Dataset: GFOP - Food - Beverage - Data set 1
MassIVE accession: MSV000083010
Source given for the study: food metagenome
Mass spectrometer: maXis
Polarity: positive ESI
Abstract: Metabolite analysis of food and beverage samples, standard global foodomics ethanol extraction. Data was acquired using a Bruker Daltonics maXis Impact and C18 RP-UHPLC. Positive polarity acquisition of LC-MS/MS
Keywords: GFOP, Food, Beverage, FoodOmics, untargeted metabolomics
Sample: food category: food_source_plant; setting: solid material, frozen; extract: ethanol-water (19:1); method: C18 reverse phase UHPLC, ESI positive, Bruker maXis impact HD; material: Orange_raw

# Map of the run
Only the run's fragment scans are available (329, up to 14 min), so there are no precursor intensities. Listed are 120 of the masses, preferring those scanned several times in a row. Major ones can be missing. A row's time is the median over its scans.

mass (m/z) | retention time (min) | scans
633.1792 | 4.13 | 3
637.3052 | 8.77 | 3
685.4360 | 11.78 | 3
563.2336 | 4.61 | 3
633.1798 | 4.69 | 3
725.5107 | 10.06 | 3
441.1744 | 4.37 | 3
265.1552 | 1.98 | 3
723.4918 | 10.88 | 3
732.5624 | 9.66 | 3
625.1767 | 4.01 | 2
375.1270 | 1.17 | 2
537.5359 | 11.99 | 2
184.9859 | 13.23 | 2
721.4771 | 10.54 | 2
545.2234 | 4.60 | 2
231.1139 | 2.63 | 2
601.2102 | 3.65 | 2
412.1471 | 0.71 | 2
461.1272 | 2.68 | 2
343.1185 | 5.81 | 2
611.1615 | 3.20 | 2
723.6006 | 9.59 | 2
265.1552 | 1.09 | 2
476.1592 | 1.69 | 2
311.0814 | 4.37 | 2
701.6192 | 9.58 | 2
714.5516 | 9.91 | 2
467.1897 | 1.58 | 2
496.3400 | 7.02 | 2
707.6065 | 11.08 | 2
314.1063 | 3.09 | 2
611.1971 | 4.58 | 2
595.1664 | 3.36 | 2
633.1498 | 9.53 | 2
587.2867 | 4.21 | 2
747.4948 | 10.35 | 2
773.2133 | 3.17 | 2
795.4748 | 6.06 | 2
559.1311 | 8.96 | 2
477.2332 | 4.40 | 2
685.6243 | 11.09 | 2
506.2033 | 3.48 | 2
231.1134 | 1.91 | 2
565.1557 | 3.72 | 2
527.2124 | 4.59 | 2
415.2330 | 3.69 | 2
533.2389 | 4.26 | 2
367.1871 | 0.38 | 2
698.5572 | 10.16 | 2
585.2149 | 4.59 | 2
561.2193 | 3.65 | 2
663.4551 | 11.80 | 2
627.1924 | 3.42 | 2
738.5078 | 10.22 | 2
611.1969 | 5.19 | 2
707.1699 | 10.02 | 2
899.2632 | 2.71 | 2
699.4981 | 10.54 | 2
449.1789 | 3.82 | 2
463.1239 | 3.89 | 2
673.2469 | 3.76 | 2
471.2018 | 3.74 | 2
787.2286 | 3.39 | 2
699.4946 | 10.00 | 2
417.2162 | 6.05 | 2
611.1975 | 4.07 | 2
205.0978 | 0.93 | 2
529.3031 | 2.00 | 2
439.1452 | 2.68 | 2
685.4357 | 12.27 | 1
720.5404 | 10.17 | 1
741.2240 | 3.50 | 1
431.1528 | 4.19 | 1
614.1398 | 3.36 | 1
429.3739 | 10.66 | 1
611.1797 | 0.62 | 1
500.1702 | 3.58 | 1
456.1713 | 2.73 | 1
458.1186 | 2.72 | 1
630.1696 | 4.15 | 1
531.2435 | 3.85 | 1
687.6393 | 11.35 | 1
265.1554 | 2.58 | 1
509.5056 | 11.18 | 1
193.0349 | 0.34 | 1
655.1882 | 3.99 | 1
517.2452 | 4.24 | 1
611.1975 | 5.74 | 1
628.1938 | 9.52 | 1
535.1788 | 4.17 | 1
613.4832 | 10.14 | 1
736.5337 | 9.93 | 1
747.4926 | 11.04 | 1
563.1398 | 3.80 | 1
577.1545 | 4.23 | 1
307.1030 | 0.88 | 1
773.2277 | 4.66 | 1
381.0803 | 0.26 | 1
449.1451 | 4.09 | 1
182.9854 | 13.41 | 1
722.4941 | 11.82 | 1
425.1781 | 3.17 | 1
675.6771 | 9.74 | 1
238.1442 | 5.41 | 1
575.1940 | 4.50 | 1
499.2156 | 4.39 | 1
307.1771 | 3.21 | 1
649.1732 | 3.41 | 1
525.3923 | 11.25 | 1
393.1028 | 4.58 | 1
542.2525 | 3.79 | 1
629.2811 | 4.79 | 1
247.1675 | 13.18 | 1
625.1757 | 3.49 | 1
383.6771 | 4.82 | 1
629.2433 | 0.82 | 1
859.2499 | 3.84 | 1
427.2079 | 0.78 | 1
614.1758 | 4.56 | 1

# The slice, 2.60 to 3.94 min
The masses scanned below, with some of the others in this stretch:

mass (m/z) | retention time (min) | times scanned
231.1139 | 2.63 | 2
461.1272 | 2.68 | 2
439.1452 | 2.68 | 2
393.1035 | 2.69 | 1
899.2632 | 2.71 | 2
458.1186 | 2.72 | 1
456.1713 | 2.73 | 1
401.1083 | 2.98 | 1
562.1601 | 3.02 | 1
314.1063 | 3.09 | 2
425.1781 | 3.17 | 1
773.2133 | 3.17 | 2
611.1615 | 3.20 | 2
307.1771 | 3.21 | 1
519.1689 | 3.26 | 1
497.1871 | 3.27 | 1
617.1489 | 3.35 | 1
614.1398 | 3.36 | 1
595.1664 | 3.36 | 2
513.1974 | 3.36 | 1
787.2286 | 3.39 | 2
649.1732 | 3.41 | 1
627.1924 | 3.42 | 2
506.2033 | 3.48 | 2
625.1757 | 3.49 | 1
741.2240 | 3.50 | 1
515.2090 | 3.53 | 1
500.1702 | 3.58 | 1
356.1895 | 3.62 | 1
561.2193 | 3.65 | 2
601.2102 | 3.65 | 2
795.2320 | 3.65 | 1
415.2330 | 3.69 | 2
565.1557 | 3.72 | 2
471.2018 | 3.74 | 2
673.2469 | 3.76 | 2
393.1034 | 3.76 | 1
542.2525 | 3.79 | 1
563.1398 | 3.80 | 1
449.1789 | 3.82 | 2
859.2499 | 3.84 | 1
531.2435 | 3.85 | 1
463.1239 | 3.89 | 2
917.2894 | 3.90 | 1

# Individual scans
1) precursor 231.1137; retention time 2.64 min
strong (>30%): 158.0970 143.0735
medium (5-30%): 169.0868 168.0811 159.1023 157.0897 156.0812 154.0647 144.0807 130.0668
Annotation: Tetrahydroharman-3-carboxylic acid, C13H14N2O2, [M+H]+, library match (level 2). SMILES C(=O)(O)C1Cc2c([nH]c3ccccc23)C(C)N1

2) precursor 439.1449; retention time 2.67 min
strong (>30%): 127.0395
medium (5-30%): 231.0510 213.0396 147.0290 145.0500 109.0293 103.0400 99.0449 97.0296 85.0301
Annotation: C17H27O13+; most likely C17H26O13 as [M+H]+. No structure assigned. Likely class: Saccharolipids.

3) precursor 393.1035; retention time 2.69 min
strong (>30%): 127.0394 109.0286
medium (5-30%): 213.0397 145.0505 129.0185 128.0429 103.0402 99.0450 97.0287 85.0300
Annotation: Ion formula C15H21O12+; adduct and structure open.

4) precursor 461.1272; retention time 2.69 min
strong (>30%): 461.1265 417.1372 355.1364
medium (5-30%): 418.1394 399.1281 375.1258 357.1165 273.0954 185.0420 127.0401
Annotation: Comes out with scan 2, and the two masses fit one molecule, C17H26O13, as [M+H]+ there and [M+Na]+ here. The ion is then C17H26NaO13+.

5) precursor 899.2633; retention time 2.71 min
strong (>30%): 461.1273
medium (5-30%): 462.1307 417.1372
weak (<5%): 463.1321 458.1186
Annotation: Appears at about the same time as scan 2, and together they fit one molecule, C17H26O13, as [M+H]+ there and [2M+Na]+ here. The ion is then C34H52NaO26+.

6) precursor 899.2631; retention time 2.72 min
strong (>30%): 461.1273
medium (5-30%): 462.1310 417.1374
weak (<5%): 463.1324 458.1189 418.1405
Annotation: Comes out with scan 2, and the two masses fit one molecule, C17H26O13, as [M+H]+ there and [2M+Na]+ here. That would make the ion C34H52NaO26+.

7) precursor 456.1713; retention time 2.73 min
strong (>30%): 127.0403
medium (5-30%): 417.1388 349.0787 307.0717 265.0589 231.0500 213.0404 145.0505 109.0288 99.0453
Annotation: Elutes with scan 2, and together they fit one molecule, C17H26O13, as [M+H]+ there and [M+NH4]+ here. The ion is then C17H30NO13+.

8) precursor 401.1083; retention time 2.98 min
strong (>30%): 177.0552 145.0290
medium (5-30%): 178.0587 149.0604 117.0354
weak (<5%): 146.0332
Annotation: C17H21O11+; most likely C17H20O11 as [M+H]+. No structure assigned.

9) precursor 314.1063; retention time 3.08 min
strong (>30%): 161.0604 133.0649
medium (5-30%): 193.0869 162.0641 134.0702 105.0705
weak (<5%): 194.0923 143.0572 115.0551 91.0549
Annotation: Ion formula C14H20NO5S+; adduct and structure open.

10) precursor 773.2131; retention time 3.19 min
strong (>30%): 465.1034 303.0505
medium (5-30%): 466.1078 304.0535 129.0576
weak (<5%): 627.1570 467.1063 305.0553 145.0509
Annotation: [M+H]+ of C33H40O21; a weak lead is CC1OC(OCC2OC(Oc3cc(O)c4c(=O)c(OC5OC(CO)C(O)C(O)C5O)c(-c5ccc(O)c(O)c5)oc4c3)C(O)C(O)C2O)C(O)C(O)C1O or something close to it.

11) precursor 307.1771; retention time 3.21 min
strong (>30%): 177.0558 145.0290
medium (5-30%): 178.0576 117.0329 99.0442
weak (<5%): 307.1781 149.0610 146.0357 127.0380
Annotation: [M+H]+ of C15H22N4O3. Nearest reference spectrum Feruloyl agmatine, COc1cc(C=CC(=O)NCCCCN=C(N)N)ccc1O; the fit is partial, so an isomer is as likely.

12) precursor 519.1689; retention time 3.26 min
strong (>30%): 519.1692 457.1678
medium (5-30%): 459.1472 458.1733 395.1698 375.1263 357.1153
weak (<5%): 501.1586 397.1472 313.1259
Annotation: C20H32NaO14+; most likely C20H32O14 as [M+Na]+. No structure assigned.

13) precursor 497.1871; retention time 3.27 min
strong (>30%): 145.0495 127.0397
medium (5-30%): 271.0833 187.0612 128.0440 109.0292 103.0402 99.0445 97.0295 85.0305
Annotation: Comes out with scan 12, and the two masses fit one molecule, C20H32O14, as [M+Na]+ there and [M+H]+ here. That would make the ion C20H33O14+.

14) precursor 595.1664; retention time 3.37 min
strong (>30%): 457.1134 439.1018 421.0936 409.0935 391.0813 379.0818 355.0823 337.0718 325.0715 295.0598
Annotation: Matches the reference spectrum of Vicenin 2. Formula C27H30O15, ion [M+H]+, structure O=c1cc(-c2ccc(O)cc2)oc2c(C3OC(CO)C(O)C(O)C3O)c(O)c(C3OC(CO)C(O)C(O)C3O)c(O)c12. Could also be 5,7-dihydroxy-3-(4-hydroxyphenyl)-6,8-bis[3,4,5-trihydroxy-6-(hydroxymethyl)oxan-2-yl]chromen-4-one (O=c1c(-c2ccc(O)cc2)coc2c(C3OC(CO)C(O)C(O)C3O)c(O)c(C3OC(CO)C(O)C(O)C3O)c(O)c12).

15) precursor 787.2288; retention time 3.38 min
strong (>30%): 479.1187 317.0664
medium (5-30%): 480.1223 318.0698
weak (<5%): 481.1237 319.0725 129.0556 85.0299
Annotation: Ion formula C34H43O21+; adduct and structure open. Likely class: Flavonoids.
Structure candidates, most likely first:
  COc1cc(-c2oc3cc(OC4OC(COC5OC(C)C(O)C(O)C5O)C(O)C(O)C4O)cc(O)c3c(=O)c2OC2OC(CO)C(O)C(O)C2O)ccc1O as [M+H]+, p=0.12
  COc1cc(-c2oc3cc(OC4OC(CO)C(O)C(O)C4O)cc(O)c3c(=O)c2OC2OC(COC3OC(C)C(O)C(O)C3O)C(O)C(O)C2O)ccc1O as [M+H]+, p=0.08
  COc1ccc(-c2oc3cc(OC4OC(CO)C(O)C(O)C4O)cc(O)c3c(=O)c2OC2OC(COC3OC(C)C(O)C(O)C3O)C(O)C(O)C2O)cc1O as [M+H]+, p=0.07
  COc1cc(-c2[o+]c3cc(O)cc(OC4OC(CO)C(O)C(O)C4O)c3cc2OC2OC(COC3OC(C)C(O)C(O)C3O)C(O)C(O)C2O)cc(O)c1O as [M]+, p=0.07
  other, p=0.66

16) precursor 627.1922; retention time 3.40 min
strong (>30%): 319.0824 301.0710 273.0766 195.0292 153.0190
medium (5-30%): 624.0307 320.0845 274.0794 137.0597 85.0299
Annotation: C28H35O16+; most likely C28H34O16 as [M+H]+. No structure assigned.
Structure candidates for C28H34O16 [M+H]+, most likely first:
  COc1ccc(C2Oc3cc(OC4OC(CO)C(O)C(O)C4OC4OC(C)C(O)C(O)C4O)cc(O)c3C(=O)C2O)cc1O, p=0.07
  COc1cc(C2Oc3cc(O)cc(O)c3C(=O)C2OC2OC(COC3OC(C)C(O)C(O)C3O)C(O)C(O)C2O)ccc1O, p=0.04
  other, p=0.89

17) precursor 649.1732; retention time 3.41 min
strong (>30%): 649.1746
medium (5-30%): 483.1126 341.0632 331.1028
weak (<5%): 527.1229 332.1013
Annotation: Comes out with scan 16, and the two masses fit one molecule, C28H34O16, as [M+H]+ there and [M+Na]+ here. That would make the ion C28H34NaO16+.

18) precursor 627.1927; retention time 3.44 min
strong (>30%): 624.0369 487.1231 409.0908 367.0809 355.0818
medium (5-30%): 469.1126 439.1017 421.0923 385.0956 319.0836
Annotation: Ion formula C28H35O16+; adduct and structure open. This scan alone may not settle the call. Some main peaks are unassigned, so the spectrum may be mixed.

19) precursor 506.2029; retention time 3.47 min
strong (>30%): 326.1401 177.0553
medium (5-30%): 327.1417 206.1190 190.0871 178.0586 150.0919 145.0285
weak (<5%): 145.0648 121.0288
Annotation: C25H32NO10+; most likely C25H31NO10 as [M+H]+. No structure assigned. Likely class: Fatty Acyls.

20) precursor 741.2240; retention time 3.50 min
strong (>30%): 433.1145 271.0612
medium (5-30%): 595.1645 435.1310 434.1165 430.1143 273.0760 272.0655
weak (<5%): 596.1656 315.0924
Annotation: Ion formula C33H41O19+; adduct and structure open.
Structure candidates, most likely first:
  Pelargonidin 3-robinobioside-5-glucoside, CC1OC(OCC2OC(Oc3cc4c(OC5OC(CO)C(O)C(O)C5O)cc(O)cc4[o+]c3-c3ccc(O)cc3)C(O)C(O)C2O)C(O)C(O)C1O as [M]+, p=0.15
  CC1OC(OC2C(Oc3cc(O)c4c(=O)cc(-c5ccc(OC6OC(CO)C(O)C(O)C6O)cc5)oc4c3)OC(CO)C(O)C2O)C(O)C(O)C1O as [M+H]+, p=0.06
  CC1OC(OCC2OC(Oc3cc4c(O)cc(OC5OC(CO)C(O)C(O)C5O)cc4[o+]c3-c3ccc(O)cc3)C(O)C(O)C2O)C(O)C(O)C1O as [M]+, p=0.03
  other, p=0.76

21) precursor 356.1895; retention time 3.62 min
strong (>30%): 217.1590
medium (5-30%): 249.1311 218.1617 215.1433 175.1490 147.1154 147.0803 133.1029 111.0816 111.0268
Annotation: Ion formula C18H30NO4S+; adduct and structure open.

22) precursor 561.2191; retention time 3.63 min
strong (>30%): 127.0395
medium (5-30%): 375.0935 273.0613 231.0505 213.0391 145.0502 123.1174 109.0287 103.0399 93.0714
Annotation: C25H37O14+; most likely C25H36O14 as [M+H]+. No structure assigned.

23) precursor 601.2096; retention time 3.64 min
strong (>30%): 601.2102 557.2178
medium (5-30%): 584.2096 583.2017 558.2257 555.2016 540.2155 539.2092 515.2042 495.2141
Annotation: Candidate ion formulas, none certain: C35H29N4O6+ 0.24. Mass differences fit H2O to 583.2017.

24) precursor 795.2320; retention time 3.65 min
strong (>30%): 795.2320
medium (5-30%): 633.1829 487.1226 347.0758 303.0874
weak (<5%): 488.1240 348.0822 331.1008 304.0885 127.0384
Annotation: Best ion formula, uncertain: C34H44NaO20+.

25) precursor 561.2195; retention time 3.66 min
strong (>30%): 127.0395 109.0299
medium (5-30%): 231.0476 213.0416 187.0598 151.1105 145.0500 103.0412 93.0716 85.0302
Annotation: Small ions: 127.0395 C6H7O3+.

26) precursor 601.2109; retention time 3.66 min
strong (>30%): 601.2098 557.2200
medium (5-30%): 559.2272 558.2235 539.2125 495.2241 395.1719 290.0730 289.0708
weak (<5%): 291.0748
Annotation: Candidate ion formulas, none certain: C34H34ClN2O6+ 0.09. Mass differences fit CO2 to 557.2200.

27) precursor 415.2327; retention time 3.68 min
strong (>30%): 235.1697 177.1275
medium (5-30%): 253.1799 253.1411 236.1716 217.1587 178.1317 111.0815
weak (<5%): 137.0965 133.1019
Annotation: C21H35O8+; most likely C21H34O8 as [M+H]+. No structure assigned. Likely class: Prenol lipids.

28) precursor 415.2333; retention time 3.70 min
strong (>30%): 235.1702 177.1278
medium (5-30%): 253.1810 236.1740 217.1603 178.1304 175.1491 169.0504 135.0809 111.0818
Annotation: C21H35O8+; most likely C21H34O8 as [M+H]+. No structure assigned.

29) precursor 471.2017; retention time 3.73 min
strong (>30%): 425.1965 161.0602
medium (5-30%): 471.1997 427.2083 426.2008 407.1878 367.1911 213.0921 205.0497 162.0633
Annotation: [M+H]+, C26H30O8, CC1(C)OC2CC(=O)OCC23C1CC(=O)C1(C)C3CCC2(C)C(c3ccoc3)OC(=O)C3OC321, Limonin [level 2]

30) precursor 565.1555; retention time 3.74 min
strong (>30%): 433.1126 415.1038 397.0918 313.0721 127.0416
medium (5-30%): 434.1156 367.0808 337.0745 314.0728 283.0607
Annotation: C26H29O14+; most likely C26H28O14 as [M+H]+. No structure assigned.

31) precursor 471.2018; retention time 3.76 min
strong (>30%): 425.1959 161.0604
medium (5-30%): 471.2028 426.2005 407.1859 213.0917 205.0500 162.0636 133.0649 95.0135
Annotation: Level 3: C26H30O8 | [M+H]+ | Limonin or isomer | CC1(C)OC2CC(=O)OCC23C1CC(=O)C1(C)C3CCC2(C)C(c3ccoc3)OC(=O)C3OC321

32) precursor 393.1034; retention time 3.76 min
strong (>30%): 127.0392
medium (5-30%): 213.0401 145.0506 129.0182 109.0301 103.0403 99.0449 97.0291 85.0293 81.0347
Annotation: Ion formula C15H21O12+; adduct and structure open.

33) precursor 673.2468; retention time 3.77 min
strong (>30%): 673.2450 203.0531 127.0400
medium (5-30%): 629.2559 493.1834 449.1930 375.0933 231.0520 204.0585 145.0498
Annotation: C32H42NaO14+; most likely C32H42O14 as [M+Na]+. No structure assigned.
Structure candidates for C32H42O14 [M+Na]+, most likely first:
  CC1(C)OC2CC(=O)OCC23C1CC(=O)C1(C)C3CCC(C)(C(OC2OC(CO)C(O)C(O)C2O)c2ccoc2)C12OC2C(=O)O, p=0.39
  Ichangin 4-glucoside, CC(C)(O)C1CC(=O)C2(C)C(CCC3(C)C(c4ccoc4)OC(=O)C4OC432)C12COC(=O)CC2OC1OC(CO)C(O)C(O)C1O, p=0.03
  other, p=0.58

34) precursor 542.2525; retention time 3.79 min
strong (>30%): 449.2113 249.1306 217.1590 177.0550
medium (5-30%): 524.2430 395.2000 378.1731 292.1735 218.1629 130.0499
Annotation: C25H40N3O8S+; most likely C25H39N3O8S as [M+H]+. No structure assigned.

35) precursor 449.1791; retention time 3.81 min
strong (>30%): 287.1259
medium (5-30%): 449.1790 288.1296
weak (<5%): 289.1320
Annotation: C21H30NaO9+; most likely C21H30O9 as [M+Na]+. No structure assigned.

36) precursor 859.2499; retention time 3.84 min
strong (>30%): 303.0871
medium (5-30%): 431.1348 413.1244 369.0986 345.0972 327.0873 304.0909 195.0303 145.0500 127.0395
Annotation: Ion formula C37H47O23+; adduct and structure open.

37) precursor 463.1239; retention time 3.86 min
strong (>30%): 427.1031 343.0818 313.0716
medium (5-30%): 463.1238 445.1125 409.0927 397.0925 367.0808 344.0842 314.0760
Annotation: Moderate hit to Scoparin, COc1cc(-c2cc(=O)c3c(O)cc(O)c(C4OC(CO)C(O)C(O)C4O)c3o2)ccc1O; C22H22O11 as [M+H]+. The formula is firmer than the structure. The spectrum does not separate it from Isoscoparin (COc1cc(-c2cc(=O)c3c(O)c(C4OC(CO)C(O)C(O)C4O)c(O)cc3o2)ccc1O).

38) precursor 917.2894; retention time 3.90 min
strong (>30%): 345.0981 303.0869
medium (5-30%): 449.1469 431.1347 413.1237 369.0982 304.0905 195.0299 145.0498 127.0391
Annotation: C40H53O24+; most likely C40H52O24 as [M+H]+. No structure assigned.

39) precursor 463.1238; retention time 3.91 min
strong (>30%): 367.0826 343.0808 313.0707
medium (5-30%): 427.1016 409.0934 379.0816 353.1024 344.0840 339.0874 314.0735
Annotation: Ion formula C22H23O11+; adduct and structure open.

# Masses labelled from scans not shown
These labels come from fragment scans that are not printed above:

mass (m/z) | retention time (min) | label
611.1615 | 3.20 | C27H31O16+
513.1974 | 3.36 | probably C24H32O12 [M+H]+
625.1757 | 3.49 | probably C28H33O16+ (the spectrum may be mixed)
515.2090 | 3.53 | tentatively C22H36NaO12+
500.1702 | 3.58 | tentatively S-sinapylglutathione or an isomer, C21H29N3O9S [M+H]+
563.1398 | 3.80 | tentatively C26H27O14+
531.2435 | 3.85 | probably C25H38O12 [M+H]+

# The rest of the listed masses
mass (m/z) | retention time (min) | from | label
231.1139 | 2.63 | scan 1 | putatively Tetrahydroharman-3-carboxylic acid, C13H14N2O2 [M+H]+
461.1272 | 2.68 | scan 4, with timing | probably [M+Na]+ of the molecule that gives 439.1452 (C17H26O13)
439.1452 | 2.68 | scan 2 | probably C17H26O13 [M+H]+
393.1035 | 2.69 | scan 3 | C15H21O12+
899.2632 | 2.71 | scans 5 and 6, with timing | probably [2M+Na]+ of the molecule that gives 439.1452 (C17H26O13)
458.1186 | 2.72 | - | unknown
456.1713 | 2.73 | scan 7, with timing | probably [M+NH4]+ of the molecule that gives 439.1452 (C17H26O13)
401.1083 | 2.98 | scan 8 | probably C17H20O11 [M+H]+
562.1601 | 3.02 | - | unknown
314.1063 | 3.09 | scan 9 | C14H20NO5S+
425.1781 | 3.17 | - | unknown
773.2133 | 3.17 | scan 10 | tentatively CC1OC(OCC2OC(Oc3cc(O)c4c(=O)c(OC5OC(CO)C(O)C(O)C5O)c(-c5ccc(O)c(O)c5)oc4c3)C(O)C(O)C2O)C(O)C(O)C1O or an isomer, C33H40O21 [M+H]+
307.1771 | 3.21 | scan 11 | tentatively Feruloyl agmatine or an isomer, C15H22N4O3 [M+H]+
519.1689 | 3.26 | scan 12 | probably C20H32O14 [M+Na]+
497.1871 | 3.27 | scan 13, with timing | probably [M+H]+ of the molecule that gives 519.1689 (C20H32O14)
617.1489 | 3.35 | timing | probably [M+Na]+ of the molecule that gives 595.1664 (putatively Vicenin 2 or an isomer)
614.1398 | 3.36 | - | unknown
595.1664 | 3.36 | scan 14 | putatively Vicenin 2 or an isomer, C27H30O15 [M+H]+
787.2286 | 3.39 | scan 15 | C34H43O21+
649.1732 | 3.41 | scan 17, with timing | probably [M+Na]+ of the molecule that gives 627.1924 (C28H34O16)
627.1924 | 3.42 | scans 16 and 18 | probably C28H34O16 [M+H]+
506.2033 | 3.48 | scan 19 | probably C25H31NO10 [M+H]+
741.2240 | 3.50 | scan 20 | C33H41O19+
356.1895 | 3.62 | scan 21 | C18H30NO4S+
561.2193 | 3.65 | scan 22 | probably C25H36O14 [M+H]+
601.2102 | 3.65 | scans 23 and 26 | unknown
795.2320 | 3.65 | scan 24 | tentatively C34H44NaO20+
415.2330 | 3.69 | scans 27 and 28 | probably C21H34O8 [M+H]+
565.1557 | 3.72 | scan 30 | probably C26H28O14 [M+H]+
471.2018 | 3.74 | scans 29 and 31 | putatively Limonin, C26H30O8 [M+H]+
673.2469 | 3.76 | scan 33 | probably C32H42O14 [M+Na]+
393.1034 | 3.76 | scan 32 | C15H21O12+
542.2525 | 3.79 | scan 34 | probably C25H39N3O8S [M+H]+
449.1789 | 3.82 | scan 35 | probably C21H30O9 [M+Na]+
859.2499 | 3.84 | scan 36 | C37H47O23+
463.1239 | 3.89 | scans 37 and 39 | tentatively Scoparin or an isomer, C22H22O11 [M+H]+
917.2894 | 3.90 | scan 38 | probably C40H52O24 [M+H]+

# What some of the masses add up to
- At 2.68 min, 4 masses probably come from one molecule, C17H26O13: 439.1452 [M+H]+, 461.1272 [M+Na]+, 456.1713 [M+NH4]+ and 899.2632 [2M+Na]+.
- At 3.26 min, 2 masses probably come from one molecule, C20H32O14: 519.1689 [M+Na]+ and 497.1871 [M+H]+.
- At 3.36 min, 2 masses probably come from one molecule, putatively Vicenin 2 or an isomer (C27H30O15): 595.1664 [M+H]+ and 617.1489 [M+Na]+.
- At 3.42 min, 2 masses probably come from one molecule, C28H34O16: 627.1924 [M+H]+ and 649.1732 [M+Na]+.